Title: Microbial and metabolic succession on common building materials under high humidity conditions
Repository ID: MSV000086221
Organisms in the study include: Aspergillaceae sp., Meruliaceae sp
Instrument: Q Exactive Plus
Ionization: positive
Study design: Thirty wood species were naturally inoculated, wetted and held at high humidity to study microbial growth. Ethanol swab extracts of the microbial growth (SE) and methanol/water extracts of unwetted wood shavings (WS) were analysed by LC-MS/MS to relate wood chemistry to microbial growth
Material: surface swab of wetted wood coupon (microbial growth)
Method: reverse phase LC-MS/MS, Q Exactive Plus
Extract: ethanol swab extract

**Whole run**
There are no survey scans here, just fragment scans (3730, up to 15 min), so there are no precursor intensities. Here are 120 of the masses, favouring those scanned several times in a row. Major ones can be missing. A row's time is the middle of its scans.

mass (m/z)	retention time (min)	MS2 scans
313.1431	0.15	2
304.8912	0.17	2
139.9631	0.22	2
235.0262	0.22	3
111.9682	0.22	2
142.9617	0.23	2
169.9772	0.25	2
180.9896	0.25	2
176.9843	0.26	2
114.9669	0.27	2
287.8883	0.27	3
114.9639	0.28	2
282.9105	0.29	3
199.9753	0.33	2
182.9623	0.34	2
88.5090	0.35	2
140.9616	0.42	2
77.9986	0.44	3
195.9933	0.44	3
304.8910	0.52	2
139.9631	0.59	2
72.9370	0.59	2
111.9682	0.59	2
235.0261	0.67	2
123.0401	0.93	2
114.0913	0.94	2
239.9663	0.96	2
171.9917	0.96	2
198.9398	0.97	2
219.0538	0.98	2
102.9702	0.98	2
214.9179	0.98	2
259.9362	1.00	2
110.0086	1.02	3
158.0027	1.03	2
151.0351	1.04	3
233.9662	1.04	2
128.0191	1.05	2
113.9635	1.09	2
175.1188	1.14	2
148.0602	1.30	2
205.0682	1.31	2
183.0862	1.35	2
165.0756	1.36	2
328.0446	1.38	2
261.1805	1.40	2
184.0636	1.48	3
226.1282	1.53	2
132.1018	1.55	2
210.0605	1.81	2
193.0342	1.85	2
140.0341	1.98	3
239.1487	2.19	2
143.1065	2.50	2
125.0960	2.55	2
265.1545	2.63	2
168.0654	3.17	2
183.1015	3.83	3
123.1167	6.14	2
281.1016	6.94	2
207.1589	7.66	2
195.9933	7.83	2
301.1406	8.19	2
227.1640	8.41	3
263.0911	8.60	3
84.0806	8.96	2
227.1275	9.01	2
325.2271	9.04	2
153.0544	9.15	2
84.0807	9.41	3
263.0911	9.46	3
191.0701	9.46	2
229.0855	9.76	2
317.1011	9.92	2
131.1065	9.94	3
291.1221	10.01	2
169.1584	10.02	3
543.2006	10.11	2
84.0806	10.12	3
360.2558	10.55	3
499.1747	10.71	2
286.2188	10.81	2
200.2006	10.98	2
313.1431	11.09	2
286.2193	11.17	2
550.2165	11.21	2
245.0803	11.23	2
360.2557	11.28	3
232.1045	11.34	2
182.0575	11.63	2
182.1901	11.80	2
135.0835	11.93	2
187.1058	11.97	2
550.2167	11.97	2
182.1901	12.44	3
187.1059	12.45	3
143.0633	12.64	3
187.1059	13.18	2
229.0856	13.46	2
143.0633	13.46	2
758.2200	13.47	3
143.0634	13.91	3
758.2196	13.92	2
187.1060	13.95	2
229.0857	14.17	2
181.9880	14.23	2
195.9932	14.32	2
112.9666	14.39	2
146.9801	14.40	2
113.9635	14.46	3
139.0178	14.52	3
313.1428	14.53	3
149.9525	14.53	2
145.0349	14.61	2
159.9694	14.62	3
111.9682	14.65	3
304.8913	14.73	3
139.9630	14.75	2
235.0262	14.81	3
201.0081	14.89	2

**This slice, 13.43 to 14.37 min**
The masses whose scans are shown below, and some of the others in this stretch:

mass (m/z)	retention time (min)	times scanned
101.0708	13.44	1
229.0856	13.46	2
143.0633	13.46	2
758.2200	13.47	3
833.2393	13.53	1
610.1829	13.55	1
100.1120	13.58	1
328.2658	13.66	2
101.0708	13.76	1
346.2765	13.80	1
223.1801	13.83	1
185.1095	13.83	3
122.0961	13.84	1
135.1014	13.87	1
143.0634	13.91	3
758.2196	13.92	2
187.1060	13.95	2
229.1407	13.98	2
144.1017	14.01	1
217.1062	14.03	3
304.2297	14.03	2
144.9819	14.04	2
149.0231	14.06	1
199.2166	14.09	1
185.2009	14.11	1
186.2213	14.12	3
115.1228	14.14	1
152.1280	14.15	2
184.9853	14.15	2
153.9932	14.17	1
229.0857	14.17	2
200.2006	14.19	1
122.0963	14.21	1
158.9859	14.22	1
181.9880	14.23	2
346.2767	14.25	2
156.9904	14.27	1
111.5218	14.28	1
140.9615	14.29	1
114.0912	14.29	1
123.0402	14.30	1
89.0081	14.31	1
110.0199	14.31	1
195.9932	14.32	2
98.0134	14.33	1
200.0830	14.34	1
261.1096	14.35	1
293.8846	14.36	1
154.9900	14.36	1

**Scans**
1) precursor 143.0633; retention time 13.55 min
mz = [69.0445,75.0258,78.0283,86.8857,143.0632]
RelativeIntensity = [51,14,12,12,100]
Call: Likely formula C6H10N2S ([M+H]+, ion C6H11N2S+).
Ranked candidates for C6H10N2S [M+H]+: 8% 2-pyrazol-1-ylpropane-2-thiol, CC(C)(S)n1cccn1; 5% 1-imidazol-1-ylpropane-2-thiol, CC(S)Cn1ccnc1; 4% 2-imidazol-1-ylpropane-2-thiol, CC(C)(S)n1ccnc1; 83% none of these
Peak formulas, by exact mass: 143.0632 C6H11N2S+ precursor; 75.0258 C3H7S+ loss of C3H4N2; 69.0445 C3H5N2+ loss of C3H6S

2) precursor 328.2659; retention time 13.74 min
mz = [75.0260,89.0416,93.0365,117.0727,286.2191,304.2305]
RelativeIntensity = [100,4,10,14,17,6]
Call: Mass differences fit C3H6 to 286.2191. Tentative formulas, best first: C19H38NOS+ 0.31.

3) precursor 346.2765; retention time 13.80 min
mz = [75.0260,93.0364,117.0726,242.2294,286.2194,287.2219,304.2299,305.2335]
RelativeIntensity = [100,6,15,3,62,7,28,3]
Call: Mass differences fit C3H6 to 304.2299. Tentative formulas, best first: C19H40NO2S+ 0.12.

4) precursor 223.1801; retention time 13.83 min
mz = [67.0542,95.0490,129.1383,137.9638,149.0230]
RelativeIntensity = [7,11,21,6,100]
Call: Tentative composition C13H23N2O+. This spectrum alone may not be enough to confirm it. Some main peaks are unassigned, so the spectrum may be mixed.

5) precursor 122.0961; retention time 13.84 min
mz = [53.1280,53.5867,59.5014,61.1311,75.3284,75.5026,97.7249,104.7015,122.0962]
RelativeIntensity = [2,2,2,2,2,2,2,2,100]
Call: Tentative composition C8H12N+. This scan alone may not settle the call.

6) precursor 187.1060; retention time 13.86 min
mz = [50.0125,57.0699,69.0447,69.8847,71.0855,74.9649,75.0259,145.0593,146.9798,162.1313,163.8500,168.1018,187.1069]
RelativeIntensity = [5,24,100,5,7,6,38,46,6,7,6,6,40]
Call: Mass differences fit C3H6 to 145.0593. Low-mass fragments fit 71.0855 C5H11+, 69.0447 C3H5N2+, 57.0699 C4H9+.

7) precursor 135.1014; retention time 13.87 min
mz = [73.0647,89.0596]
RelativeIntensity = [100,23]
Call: Likely 2-(2-Ethoxyethoxy)ethanol, CCOCCOCCO (C6H14O3, [M+H]+). Likely class: Organooxygen compounds.
Ranked candidates for C6H14O3 [M+H]+: 80% 2-(2-Ethoxyethoxy)ethanol, CCOCCOCCO; 20% none of these
Peak formulas, by exact mass: 89.0596 C4H9O2+ loss of C2H6O; 73.0647 C4H9O+ loss of C2H6O2

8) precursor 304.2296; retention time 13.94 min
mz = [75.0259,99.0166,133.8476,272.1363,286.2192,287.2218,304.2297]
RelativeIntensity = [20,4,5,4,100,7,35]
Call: Tentative composition C16H34NO2S+. This scan alone may not settle the call.
Ranked candidates for C16H33NO2S [M+H]+: 23% 4-[[methyl(9-sulfanylnonyl)amino]methyl]oxan-4-ol, CN(CCCCCCCCCS)CC1(O)CCOCC1; 77% none of these
Peak formulas, by exact mass: 304.2297 C16H34NO2S+ precursor; 286.2192 C16H32NOS+ loss of H2O; 75.0259 C3H7S+

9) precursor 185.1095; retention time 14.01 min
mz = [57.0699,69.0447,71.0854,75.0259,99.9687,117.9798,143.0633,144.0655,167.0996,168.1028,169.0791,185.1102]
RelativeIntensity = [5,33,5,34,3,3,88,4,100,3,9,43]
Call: Mass differences fit H2O to 167.0996, C3H6 to 143.0633. Low-mass fragments fit 69.0447 C3H5N2+, 57.0699 C4H9+.

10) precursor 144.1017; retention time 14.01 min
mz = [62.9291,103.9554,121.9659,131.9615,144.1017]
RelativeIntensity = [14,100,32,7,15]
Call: Tentative composition C7H14NO2+. Some main peaks are unassigned, so the spectrum may be mixed.

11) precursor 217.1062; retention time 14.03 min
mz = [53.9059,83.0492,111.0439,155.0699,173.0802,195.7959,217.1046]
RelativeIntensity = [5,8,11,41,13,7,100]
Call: Low-mass fragments fit 155.0699 C8H11O3+, 111.0439 C6H7O2+, 83.0492 C5H7O+. Tentative formulas, best first: C10H17O5+ 0.34. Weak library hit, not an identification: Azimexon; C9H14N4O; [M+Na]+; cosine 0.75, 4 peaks.

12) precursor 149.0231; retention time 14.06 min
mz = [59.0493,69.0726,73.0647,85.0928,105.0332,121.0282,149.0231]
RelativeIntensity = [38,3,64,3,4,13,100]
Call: The ion is C8H5O3+.

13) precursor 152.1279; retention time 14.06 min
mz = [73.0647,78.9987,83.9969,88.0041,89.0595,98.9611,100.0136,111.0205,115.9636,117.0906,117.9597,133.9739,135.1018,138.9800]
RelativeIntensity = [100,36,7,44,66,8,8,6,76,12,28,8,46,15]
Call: [M+NH4]+ of C6H14O3; best candidate, uncertain: 2-(2-Ethoxyethoxy)ethanol, CCOCCOCCO. Likely class: Organooxygen compounds.
Ranked candidates for C6H14O3 [M+NH4]+: 66% 2-(2-Ethoxyethoxy)ethanol, CCOCCOCCO; 34% none of these
Peak formulas, by exact mass: 135.1018 C6H15O3+ loss of NH3; 117.0906 C6H13O2+ loss of H2O + NH3; 89.0595 C4H9O2+; 73.0647 C4H9O+

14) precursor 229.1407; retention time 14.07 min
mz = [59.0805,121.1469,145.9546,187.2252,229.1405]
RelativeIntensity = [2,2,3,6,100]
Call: Likely inorganic or metal-containing ion. This scan alone may not settle the call.

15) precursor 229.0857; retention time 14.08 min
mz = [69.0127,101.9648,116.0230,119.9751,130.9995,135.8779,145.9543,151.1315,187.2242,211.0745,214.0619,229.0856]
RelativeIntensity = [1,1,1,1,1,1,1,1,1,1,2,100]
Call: Likely formula C14H12O3 ([M+H]+, ion C14H13O3+).

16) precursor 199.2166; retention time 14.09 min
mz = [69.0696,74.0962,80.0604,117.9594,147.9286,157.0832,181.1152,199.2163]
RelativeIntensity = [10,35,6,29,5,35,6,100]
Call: The ion is C12H27N2+.

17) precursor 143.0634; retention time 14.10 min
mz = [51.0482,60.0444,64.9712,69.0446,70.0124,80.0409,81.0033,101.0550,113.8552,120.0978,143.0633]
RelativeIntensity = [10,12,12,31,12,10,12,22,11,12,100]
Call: Tentative composition C6H11N2S+.

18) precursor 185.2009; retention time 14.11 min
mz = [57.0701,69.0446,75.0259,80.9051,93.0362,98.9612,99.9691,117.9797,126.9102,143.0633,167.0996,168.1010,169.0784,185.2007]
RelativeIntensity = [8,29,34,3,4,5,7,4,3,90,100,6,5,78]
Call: Low-mass fragments fit 57.0701 C4H9+.

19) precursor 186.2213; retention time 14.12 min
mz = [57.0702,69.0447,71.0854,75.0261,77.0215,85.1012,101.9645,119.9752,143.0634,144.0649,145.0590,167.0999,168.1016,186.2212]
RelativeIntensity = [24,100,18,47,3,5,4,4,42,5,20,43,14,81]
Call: Tentative composition C12H28N+. This scan alone may not settle the call. Some main peaks are unassigned, so the spectrum may be mixed.

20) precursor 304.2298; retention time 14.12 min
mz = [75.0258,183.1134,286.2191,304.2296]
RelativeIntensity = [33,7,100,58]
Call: Tentative composition C16H34NO2S+.
Ranked candidates for C16H33NO2S [M+H]+: 24% 4-[[methyl(9-sulfanylnonyl)amino]methyl]oxan-4-ol, CN(CCCCCCCCCS)CC1(O)CCOCC1; 76% none of these
Peak formulas, by exact mass: 304.2296 C16H34NO2S+ precursor; 286.2191 C16H32NOS+ loss of H2O; 75.0258 C3H7S+

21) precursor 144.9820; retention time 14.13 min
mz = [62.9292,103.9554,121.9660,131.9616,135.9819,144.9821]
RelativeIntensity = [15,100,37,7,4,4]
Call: Likely inorganic or metal-containing ion.

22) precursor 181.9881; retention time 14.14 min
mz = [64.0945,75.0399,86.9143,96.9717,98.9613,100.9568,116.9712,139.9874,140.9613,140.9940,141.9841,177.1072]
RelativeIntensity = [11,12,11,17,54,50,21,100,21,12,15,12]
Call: Likely inorganic or metal-containing ion.

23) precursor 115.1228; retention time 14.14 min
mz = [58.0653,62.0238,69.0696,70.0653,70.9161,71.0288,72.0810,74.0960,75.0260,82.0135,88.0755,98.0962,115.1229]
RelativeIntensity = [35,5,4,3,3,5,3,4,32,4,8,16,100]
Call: The ion is C6H15N2+.
Peak formulas, by exact mass: 115.1229 C6H15N2+ precursor; 98.0962 C6H12N+ loss of NH3; 74.0960 C4H12N+ loss of C2H3N; 72.0810 C4H10N+ loss of C2H5N; 70.0653 C4H8N+ loss of C2H7N; 69.0696 C5H9+ loss of CH6N2; 58.0653 C3H8N+ loss of C3H7N

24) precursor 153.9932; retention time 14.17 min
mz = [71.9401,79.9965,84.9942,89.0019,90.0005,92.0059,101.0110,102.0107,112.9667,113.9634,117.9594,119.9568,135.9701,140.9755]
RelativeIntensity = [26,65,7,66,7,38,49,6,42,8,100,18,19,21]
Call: Likely inorganic or metal-containing ion. This scan alone may not settle the call.

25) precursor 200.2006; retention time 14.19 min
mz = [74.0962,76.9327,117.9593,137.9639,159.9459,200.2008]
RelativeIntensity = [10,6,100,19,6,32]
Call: Likely inorganic or metal-containing ion.

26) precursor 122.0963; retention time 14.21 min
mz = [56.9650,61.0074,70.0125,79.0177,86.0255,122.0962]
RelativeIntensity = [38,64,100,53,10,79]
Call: Tentative composition C8H12N+. This scan alone may not settle the call. Some main peaks are unassigned, so the spectrum may be mixed.

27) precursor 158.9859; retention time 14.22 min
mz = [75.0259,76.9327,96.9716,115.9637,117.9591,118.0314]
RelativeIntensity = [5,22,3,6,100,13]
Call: Likely inorganic or metal-containing ion.

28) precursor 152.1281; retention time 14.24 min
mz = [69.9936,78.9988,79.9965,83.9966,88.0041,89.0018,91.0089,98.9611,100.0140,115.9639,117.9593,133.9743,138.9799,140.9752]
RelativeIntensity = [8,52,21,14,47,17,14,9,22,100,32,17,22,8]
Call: The ion is C6H18NO3+. Some main peaks are unassigned, so the spectrum may be mixed.

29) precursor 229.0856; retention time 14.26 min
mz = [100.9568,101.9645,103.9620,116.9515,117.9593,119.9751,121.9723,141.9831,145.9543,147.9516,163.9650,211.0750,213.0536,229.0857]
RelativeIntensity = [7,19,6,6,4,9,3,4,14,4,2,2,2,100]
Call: The ion is C14H13O3+. This scan alone may not settle the call.

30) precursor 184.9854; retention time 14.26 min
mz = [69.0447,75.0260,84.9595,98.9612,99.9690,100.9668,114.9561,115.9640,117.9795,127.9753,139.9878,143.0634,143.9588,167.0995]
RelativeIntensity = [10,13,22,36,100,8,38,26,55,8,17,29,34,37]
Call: Likely inorganic or metal-containing ion.

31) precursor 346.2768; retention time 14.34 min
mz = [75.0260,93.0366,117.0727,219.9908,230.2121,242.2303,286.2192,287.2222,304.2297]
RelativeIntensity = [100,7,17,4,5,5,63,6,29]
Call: Mass differences fit C3H6 to 304.2297. Tentative formulas, best first: C19H40NO2S+ 0.82. If right, neutral C19H39NO2S, [M+H]+. Under C19H40NO2S+: peaks explained: 304.2297 C16H34NO2S+, 286.2192 C16H32NOS+, 230.2121 C13H28NO2+, 117.0727 C6H13S+, 93.0366 C3H9OS+, 75.0260 C3H7S+.

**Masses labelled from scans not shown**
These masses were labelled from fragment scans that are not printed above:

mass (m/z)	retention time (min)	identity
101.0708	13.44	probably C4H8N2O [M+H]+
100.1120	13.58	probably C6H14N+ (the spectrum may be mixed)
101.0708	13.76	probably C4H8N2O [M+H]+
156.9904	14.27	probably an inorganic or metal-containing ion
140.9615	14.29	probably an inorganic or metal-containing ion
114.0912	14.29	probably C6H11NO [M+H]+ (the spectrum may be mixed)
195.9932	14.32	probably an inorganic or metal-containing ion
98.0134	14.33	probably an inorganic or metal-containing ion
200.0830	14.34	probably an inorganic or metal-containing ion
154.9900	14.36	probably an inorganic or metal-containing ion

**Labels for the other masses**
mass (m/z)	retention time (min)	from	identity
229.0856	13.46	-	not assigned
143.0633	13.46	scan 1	probably C6H10N2S [M+H]+
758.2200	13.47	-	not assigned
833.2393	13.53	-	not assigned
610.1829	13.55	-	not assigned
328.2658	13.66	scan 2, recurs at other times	not assigned (perhaps background, or a peak's tail)
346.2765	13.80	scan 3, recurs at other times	not assigned (perhaps background, or a peak's tail)
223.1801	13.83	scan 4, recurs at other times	tentatively C13H23N2O+ (the spectrum may be mixed) (perhaps background, or a peak's tail)
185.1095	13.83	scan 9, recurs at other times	not assigned (perhaps background, or a peak's tail)
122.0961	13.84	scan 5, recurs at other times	tentatively C8H12N+ (perhaps background, or a peak's tail)
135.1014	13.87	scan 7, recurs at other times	likely 2-(2-Ethoxyethoxy)ethanol, C6H14O3 [M+H]+, usually a lab contaminant (perhaps background, or a peak's tail)
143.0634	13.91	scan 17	tentatively C6H11N2S+
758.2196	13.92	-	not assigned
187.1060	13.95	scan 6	not assigned
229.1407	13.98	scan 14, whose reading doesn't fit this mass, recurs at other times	not assigned (perhaps background, or a peak's tail)
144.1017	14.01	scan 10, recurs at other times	tentatively C7H14NO2+ (the spectrum may be mixed) (perhaps background, or a peak's tail)
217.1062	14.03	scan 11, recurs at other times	not assigned (perhaps background, or a peak's tail)
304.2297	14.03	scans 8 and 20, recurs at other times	tentatively C16H34NO2S+ (perhaps background, or a peak's tail)
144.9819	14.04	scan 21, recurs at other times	probably an inorganic or metal-containing ion (perhaps background, or a peak's tail)
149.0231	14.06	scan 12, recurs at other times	probably C8H5O3+ (perhaps background, or a peak's tail)
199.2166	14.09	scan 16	probably C12H27N2+
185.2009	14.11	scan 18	not assigned
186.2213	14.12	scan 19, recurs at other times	tentatively C12H28N+ (the spectrum may be mixed) (perhaps background, or a peak's tail)
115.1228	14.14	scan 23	C6H15N2+
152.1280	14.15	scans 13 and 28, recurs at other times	tentatively 2-(2-Ethoxyethoxy)ethanol, C6H14O3 [M+NH4]+, usually a lab contaminant (perhaps background, or a peak's tail)
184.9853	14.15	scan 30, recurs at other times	probably an inorganic or metal-containing ion (perhaps background, or a peak's tail)
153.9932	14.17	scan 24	probably an inorganic or metal-containing ion
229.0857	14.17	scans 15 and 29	probably C14H12O3 [M+H]+
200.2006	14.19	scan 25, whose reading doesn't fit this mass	not assigned
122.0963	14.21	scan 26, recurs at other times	tentatively C8H12N+ (the spectrum may be mixed) (perhaps background, or a peak's tail)
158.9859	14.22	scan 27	probably an inorganic or metal-containing ion
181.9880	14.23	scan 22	probably an inorganic or metal-containing ion
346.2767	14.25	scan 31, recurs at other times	not assigned (perhaps background, or a peak's tail)
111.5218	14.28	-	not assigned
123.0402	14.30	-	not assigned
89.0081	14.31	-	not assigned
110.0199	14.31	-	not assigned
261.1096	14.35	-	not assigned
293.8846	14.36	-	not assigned